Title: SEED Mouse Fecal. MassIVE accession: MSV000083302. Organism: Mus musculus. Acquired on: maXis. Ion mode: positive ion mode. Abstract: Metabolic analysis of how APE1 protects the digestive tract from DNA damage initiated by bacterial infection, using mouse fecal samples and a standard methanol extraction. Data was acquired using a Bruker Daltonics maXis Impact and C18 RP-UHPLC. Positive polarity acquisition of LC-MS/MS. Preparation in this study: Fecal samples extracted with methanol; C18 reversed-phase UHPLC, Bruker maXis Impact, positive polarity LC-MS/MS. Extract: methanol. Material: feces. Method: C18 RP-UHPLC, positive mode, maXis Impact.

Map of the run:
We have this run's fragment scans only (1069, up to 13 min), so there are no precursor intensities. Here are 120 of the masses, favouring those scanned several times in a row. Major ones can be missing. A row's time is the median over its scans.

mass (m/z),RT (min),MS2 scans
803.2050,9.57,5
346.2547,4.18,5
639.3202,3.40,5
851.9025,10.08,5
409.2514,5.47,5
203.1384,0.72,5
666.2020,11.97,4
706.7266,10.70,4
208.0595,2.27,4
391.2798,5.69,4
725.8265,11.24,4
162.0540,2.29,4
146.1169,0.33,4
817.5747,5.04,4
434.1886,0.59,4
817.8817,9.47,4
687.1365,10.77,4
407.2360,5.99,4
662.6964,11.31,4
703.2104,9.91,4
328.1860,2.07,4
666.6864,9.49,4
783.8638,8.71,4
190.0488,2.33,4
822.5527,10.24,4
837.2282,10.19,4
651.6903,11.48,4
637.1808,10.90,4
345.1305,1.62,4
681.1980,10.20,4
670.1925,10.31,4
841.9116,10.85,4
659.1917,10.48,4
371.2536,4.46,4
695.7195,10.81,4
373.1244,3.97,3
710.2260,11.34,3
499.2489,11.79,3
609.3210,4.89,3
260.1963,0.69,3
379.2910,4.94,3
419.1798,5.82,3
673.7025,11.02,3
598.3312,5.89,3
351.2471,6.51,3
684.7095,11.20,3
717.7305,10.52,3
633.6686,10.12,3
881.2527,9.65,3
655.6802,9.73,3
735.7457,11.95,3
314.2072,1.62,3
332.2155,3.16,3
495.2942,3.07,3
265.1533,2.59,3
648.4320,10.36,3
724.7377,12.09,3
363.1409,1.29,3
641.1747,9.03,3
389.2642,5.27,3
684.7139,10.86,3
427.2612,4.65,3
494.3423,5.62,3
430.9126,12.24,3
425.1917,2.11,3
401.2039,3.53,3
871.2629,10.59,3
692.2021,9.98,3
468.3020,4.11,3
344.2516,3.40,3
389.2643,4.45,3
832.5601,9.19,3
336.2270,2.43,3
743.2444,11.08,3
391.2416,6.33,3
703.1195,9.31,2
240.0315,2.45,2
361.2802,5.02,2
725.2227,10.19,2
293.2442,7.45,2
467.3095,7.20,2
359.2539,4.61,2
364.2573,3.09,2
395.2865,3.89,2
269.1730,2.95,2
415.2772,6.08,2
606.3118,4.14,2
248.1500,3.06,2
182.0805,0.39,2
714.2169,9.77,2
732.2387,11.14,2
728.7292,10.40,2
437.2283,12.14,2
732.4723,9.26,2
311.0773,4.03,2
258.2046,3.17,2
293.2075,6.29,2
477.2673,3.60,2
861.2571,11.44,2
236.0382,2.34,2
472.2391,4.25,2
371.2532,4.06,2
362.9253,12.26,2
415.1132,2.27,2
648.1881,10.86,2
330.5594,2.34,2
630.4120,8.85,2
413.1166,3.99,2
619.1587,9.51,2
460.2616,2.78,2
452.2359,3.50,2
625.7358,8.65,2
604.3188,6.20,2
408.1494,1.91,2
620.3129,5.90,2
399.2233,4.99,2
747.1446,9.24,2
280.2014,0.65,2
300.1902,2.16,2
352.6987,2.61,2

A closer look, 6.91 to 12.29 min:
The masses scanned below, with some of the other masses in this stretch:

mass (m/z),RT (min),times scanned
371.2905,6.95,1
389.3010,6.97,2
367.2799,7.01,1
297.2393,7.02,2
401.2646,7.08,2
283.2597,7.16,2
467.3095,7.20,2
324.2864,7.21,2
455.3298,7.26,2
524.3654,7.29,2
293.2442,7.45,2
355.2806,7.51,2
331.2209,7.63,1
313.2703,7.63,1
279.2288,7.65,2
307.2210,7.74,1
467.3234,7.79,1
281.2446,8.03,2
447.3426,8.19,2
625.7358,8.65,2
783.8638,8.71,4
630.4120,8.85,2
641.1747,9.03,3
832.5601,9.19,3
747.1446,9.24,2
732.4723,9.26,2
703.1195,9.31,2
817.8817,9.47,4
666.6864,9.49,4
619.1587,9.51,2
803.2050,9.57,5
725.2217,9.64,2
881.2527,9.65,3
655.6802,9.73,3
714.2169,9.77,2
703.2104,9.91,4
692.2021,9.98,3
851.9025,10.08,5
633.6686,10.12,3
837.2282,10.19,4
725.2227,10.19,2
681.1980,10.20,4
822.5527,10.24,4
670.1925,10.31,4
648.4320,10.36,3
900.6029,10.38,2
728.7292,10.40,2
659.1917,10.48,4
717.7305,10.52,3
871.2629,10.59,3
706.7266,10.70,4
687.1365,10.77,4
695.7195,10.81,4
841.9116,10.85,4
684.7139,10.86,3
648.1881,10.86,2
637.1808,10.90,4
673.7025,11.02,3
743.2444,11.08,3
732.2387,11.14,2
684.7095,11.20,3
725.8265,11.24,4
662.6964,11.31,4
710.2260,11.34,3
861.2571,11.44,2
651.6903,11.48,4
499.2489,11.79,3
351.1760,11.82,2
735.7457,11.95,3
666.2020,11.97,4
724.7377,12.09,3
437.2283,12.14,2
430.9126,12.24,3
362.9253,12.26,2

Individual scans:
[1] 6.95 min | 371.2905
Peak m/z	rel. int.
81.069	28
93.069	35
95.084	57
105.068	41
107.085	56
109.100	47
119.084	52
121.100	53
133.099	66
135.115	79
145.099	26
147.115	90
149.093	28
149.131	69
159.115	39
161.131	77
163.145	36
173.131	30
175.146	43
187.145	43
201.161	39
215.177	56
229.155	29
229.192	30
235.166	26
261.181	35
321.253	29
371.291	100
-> [M+H-2H2O]+ of C25H42O4; probably Methyl Deoxycholate, COC(=O)CCC(C)C1CCC2C3CCC4CC(O)CCC4(C)C3CC(O)C12C or a near isomer.
Structure candidates, most likely first: Methyl Deoxycholate, COC(=O)CCC(C)C1CCC2C3CCC4CC(O)CCC4(C)C3CC(O)C12C as [M+H-2H2O]+ 0.42; COC(=O)CCC(C)C1CCC2C3C(O)CC4CC(O)CCC4(C)C3CCC12C as [M+H-2H2O]+ 0.06; COC(=O)CCC(C)C1CCC2C3CCC4C=CCCC4(C)C3CC(O)C12C as [M+H-H2O]+ 0.05; COC(=O)CCC(C)C1CCC2C3CCC4CC(O)CCC4(C)C3C(O)CC12C as [M+H-2H2O]+ 0.05; CC(CCC(=O)O)C1(C)CCC2C3C(O)CC4CC(O)CCC4(C)C3CCC21C as [M+H-2H2O]+ 0.03; other 0.39

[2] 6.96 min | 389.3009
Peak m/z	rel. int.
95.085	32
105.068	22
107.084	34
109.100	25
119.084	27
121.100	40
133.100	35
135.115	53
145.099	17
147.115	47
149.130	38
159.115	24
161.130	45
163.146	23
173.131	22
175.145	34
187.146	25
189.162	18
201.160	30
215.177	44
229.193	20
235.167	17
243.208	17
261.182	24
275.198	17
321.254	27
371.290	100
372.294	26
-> Comes out with scan 1, and together they fit one molecule, C25H42O4, as [M+H-2H2O]+ there and [M+H-H2O]+ here. So this ion is probably C25H41O3+.
Structure candidates for C25H42O4 [M+H-H2O]+, most likely first: Methyl Deoxycholate, COC(=O)CCC(C)C1CCC2C3CCC4CC(O)CCC4(C)C3CC(O)C12C 0.23; COC1CCC2(C)C(CCC3C2CC(O)C2(C)C(C(C)CCC(=O)O)CCC32)C1 0.03; other 0.74

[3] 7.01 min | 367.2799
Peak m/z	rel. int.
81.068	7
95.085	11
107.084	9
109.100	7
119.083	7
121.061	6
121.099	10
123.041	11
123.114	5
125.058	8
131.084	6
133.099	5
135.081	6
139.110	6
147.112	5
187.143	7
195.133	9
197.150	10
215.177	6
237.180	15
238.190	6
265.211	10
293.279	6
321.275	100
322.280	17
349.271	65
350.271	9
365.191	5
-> Likely formula C22H38O4 ([M+H]+, ion C22H39O4+).

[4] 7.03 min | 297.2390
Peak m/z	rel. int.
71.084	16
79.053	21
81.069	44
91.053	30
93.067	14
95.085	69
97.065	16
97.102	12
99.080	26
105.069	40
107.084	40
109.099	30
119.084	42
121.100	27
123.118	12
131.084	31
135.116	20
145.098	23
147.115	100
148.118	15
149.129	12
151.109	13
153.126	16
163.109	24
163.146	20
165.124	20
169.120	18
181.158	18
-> Composition C18H33O3+; not identified further.

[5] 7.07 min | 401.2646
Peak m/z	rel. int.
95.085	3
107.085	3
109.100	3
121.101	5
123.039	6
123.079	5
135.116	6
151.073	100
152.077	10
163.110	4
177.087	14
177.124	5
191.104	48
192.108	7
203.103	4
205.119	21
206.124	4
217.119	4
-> [M+H]+ of C25H36O4; best candidate, uncertain: 11'-carboxy-gamma-tocotrienol, CC(=CCCC1(C)CCc2cc(O)c(C)c(C)c2O1)CCC=C(C)CCC(=O)O.
Structure candidates for C25H36O4 [M+H]+, most likely first: 11'-carboxy-gamma-tocotrienol, CC(=CCCC1(C)CCc2cc(O)c(C)c(C)c2O1)CCC=C(C)CCC(=O)O 0.56; other 0.44

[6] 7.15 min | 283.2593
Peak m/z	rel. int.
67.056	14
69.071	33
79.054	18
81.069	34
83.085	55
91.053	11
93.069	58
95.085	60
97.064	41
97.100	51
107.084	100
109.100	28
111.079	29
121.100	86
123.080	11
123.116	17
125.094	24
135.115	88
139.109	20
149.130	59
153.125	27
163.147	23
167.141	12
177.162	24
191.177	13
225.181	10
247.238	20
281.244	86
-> Precursor loses 2 H2O to 247.238. Composition C18H35O2+; not identified further.

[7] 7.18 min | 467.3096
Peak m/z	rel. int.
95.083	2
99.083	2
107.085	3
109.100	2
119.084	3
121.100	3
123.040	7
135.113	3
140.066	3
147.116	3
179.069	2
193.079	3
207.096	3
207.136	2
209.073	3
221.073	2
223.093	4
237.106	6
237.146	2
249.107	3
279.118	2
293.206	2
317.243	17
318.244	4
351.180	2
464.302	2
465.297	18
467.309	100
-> Tentative composition C28H44NaO4+. This ion alone may not settle the call.

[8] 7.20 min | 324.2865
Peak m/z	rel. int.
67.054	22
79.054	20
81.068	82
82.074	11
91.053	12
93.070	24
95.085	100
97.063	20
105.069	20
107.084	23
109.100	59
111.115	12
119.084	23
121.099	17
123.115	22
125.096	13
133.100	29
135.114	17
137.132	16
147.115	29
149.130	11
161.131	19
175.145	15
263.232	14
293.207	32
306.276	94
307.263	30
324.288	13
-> Precursor loses H2O to 306.276. Likely formula C20H37NO2 ([M+H]+, ion C20H38NO2+).

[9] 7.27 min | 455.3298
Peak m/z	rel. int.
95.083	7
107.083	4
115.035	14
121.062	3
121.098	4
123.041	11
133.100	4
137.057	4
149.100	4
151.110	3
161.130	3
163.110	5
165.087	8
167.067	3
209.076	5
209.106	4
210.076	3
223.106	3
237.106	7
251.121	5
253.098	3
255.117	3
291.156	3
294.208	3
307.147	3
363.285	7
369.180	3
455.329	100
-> Tentative composition C24H48NaO6+. A better scan would help confirm this.

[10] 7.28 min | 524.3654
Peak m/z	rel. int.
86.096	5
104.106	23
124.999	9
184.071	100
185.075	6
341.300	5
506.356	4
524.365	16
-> Composition C26H55NO7P+; not identified further.

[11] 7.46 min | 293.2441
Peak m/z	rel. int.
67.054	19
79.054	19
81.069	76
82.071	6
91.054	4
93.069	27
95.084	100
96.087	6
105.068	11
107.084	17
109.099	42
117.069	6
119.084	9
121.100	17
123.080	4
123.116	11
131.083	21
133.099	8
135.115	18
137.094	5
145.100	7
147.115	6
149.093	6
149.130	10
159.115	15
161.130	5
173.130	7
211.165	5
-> Likely formula C19H32O2 ([M+H]+, ion C19H33O2+). Class: Fatty Acyls.

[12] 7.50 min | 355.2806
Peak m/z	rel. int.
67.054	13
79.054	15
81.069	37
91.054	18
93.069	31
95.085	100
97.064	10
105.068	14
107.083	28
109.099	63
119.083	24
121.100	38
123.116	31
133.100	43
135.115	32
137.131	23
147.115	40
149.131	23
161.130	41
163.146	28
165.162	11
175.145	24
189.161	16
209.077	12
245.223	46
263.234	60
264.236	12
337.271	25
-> Likely formula C21H38O4 ([M+H]+, ion C21H39O4+).

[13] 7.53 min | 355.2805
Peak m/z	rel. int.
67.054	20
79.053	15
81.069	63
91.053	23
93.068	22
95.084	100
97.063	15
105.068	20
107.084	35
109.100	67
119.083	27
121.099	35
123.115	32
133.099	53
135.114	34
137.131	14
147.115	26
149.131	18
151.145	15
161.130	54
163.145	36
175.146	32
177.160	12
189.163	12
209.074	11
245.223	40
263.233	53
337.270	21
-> Likely formula C21H38O4 ([M+H]+, ion C21H39O4+).

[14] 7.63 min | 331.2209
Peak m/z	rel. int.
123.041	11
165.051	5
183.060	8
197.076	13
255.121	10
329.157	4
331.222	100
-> Composition C19H32NaO3+; not identified further. This ion alone may not settle the call.

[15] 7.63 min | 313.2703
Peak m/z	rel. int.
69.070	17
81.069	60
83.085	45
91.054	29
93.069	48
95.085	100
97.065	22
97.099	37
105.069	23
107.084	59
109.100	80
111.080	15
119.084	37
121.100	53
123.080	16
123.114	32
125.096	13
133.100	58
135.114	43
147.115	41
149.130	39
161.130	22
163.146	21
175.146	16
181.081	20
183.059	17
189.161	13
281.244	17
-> Precursor loses CH4O to 281.244. Likely formula C19H36O3 ([M+H]+, ion C19H37O3+).

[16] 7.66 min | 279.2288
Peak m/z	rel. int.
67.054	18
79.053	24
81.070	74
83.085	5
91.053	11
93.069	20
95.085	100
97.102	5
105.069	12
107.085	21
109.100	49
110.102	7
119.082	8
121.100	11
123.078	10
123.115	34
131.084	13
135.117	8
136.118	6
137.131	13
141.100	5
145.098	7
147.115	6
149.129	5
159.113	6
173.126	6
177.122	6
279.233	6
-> Tentative composition C18H31O2+. A better scan would help confirm this.

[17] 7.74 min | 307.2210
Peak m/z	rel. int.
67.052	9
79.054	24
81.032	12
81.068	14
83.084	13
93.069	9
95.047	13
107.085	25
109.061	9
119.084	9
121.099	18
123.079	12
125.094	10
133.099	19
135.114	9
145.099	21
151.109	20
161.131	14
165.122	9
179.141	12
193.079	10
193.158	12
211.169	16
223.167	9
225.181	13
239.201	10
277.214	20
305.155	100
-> Fragments with one fitting formula: 107.085 C8H11+, 83.084 C6H11+. Formula: undetermined. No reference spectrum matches.

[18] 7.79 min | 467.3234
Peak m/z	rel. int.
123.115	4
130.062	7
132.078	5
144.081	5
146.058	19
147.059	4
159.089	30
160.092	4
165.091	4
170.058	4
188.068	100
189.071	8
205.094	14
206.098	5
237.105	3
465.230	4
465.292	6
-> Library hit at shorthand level: FA 18:2 amide of tryptophan | C29H42N2O3 | [M+H]+.

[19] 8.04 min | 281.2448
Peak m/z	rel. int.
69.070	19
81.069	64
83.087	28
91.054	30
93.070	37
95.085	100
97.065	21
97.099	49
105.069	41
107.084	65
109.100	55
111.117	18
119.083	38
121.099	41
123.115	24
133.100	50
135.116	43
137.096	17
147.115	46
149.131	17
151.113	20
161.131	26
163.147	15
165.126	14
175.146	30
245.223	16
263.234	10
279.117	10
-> Precursor loses H2O to 263.234, 2 H2O to 245.223. Tentative composition C18H33O2+. A better scan would help confirm this.

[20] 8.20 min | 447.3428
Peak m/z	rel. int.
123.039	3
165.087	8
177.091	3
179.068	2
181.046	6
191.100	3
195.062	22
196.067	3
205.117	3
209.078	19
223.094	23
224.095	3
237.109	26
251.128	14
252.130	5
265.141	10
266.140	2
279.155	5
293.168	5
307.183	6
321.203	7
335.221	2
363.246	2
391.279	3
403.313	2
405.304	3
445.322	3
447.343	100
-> Tentative composition C26H48NaO4+. A better scan would help confirm this.
Structure candidates for C26H48O4 [M+Na]+, most likely first: DINCH, CC(C)CCCCCCOC(=O)C1CCCCC1C(=O)OCCCCCCC(C)C 0.17; other 0.83

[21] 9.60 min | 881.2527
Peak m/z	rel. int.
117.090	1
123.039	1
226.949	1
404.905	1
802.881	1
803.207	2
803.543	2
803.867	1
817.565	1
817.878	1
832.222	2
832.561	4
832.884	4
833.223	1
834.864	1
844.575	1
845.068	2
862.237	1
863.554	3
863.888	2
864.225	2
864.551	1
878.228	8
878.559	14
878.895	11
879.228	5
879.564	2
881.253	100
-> Precursor loses NH3 to 864.225, C6H6 to 803.207. Formula: undetermined. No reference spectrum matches.

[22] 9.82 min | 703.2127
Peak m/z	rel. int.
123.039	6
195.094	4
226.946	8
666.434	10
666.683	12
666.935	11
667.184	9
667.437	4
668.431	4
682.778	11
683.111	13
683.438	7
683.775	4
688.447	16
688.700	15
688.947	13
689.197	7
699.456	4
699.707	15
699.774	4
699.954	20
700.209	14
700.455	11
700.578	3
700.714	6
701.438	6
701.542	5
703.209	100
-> Precursor loses 2 H2O to 667.184. Formula: undetermined. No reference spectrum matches.

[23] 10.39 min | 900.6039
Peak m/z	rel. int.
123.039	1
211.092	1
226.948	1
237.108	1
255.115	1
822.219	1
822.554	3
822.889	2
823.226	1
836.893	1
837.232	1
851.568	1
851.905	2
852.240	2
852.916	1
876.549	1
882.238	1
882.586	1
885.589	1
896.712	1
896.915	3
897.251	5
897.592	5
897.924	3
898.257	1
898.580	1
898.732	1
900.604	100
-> Precursor loses H2O to 882.586, C6H6 to 822.554. Formula: undetermined. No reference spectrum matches.

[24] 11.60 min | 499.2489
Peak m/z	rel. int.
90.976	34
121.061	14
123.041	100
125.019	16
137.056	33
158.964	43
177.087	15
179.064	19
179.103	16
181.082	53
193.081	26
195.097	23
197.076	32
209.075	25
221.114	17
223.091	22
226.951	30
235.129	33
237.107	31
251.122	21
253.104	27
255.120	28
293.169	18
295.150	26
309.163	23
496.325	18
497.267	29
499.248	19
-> Tentative composition C23H40NaO10+.

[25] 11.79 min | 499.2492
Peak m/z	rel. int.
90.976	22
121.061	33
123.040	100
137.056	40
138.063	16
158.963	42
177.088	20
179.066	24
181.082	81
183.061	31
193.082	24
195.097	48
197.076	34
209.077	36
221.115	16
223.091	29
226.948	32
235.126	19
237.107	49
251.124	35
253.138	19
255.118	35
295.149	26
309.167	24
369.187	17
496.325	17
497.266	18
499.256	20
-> Tentative composition C23H40NaO10+. A better scan would help confirm this.

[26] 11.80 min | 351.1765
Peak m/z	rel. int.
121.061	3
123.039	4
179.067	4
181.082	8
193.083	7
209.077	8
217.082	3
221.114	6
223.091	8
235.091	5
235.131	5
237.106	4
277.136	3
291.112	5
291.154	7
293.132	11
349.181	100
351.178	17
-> Tentative composition C17H28NaO6+. The call may need more than this one scan. Some main peaks are unassigned, so the spectrum may be mixed.

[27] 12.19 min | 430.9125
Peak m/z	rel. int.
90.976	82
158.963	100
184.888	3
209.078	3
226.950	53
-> Reads as salt cluster ion.

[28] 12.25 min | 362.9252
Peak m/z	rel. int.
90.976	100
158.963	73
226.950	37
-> Reads as salt cluster ion.

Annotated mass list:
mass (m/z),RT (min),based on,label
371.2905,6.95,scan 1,"likely Methyl Deoxycholate or an isomer, C25H42O4 [M+H-2H2O]+"
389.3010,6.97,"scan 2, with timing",probably [M+H-H2O]+ of the molecule that gives 371.2905 (likely Methyl Deoxycholate or an isomer)
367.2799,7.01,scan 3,probably C22H38O4 [M+H]+
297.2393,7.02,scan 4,C18H33O3+
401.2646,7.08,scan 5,"tentatively 11'-carboxy-gamma-tocotrienol, C25H36O4 [M+H]+"
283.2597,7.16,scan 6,C18H35O2+
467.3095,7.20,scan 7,tentatively C28H44NaO4+
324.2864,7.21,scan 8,probably C20H37NO2 [M+H]+
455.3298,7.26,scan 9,tentatively C24H48NaO6+
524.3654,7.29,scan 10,C26H55NO7P+
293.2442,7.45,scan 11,probably C19H32O2 [M+H]+
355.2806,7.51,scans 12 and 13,probably C21H38O4 [M+H]+
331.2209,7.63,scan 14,probably C19H32NaO3+
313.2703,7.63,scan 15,probably C19H36O3 [M+H]+
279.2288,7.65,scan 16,tentatively C18H31O2+
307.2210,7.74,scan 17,unlabelled
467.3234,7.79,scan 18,"putatively FA 18:2 amide of tryptophan, C29H42N2O3 [M+H]+"
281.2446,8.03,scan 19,tentatively C18H33O2+
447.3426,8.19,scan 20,tentatively C26H48NaO4+
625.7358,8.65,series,"probably an ethoxylated polymer, one of a series 44.026 Da apart in neutral mass"
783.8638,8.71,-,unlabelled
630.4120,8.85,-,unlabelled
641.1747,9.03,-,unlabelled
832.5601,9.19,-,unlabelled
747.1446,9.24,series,"probably an ethoxylated polymer, one of a series 44.026 Da apart in neutral mass"
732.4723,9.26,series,"probably an ethoxylated polymer, one of a series 44.026 Da apart in neutral mass"
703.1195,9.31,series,"probably an ethoxylated polymer, one of a series 44.026 Da apart in neutral mass"
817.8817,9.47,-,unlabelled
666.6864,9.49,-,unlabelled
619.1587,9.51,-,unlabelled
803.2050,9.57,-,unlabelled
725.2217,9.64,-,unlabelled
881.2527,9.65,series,"probably an ethoxylated polymer, one of a series 44.026 Da apart in neutral mass"
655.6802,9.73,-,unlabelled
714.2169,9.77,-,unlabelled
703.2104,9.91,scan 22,unlabelled
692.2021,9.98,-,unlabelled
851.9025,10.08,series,"probably an ethoxylated polymer, one of a series 44.026 Da apart in neutral mass"
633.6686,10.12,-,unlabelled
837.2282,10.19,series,"probably an ethoxylated polymer, one of a series 44.026 Da apart in neutral mass"
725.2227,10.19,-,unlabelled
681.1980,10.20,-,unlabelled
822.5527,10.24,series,"probably an ethoxylated polymer, one of a series 44.026 Da apart in neutral mass"
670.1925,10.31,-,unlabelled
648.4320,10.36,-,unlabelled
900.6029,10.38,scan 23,unlabelled
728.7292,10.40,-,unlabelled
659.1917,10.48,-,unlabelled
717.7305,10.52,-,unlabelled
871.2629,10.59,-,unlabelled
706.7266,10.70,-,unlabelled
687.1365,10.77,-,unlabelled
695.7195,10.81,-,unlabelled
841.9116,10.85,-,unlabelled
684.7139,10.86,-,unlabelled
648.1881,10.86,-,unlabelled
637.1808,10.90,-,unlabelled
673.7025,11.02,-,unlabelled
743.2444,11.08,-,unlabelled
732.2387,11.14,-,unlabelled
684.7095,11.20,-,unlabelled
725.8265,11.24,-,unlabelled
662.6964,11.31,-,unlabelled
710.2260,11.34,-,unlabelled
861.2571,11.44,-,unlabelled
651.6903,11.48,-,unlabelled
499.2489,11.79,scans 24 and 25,tentatively C23H40NaO10+
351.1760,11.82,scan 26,tentatively C17H28NaO6+ (the spectrum may be mixed)
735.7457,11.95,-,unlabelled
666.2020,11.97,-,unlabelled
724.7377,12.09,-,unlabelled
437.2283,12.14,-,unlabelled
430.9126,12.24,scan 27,probably a salt cluster ion
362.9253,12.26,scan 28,probably a salt cluster ion

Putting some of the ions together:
- At 6.95 min, 2 masses probably come from one molecule, likely Methyl Deoxycholate or an isomer (C25H42O4): 371.2905 [M+H-2H2O]+ and 389.3010 [M+H-H2O]+.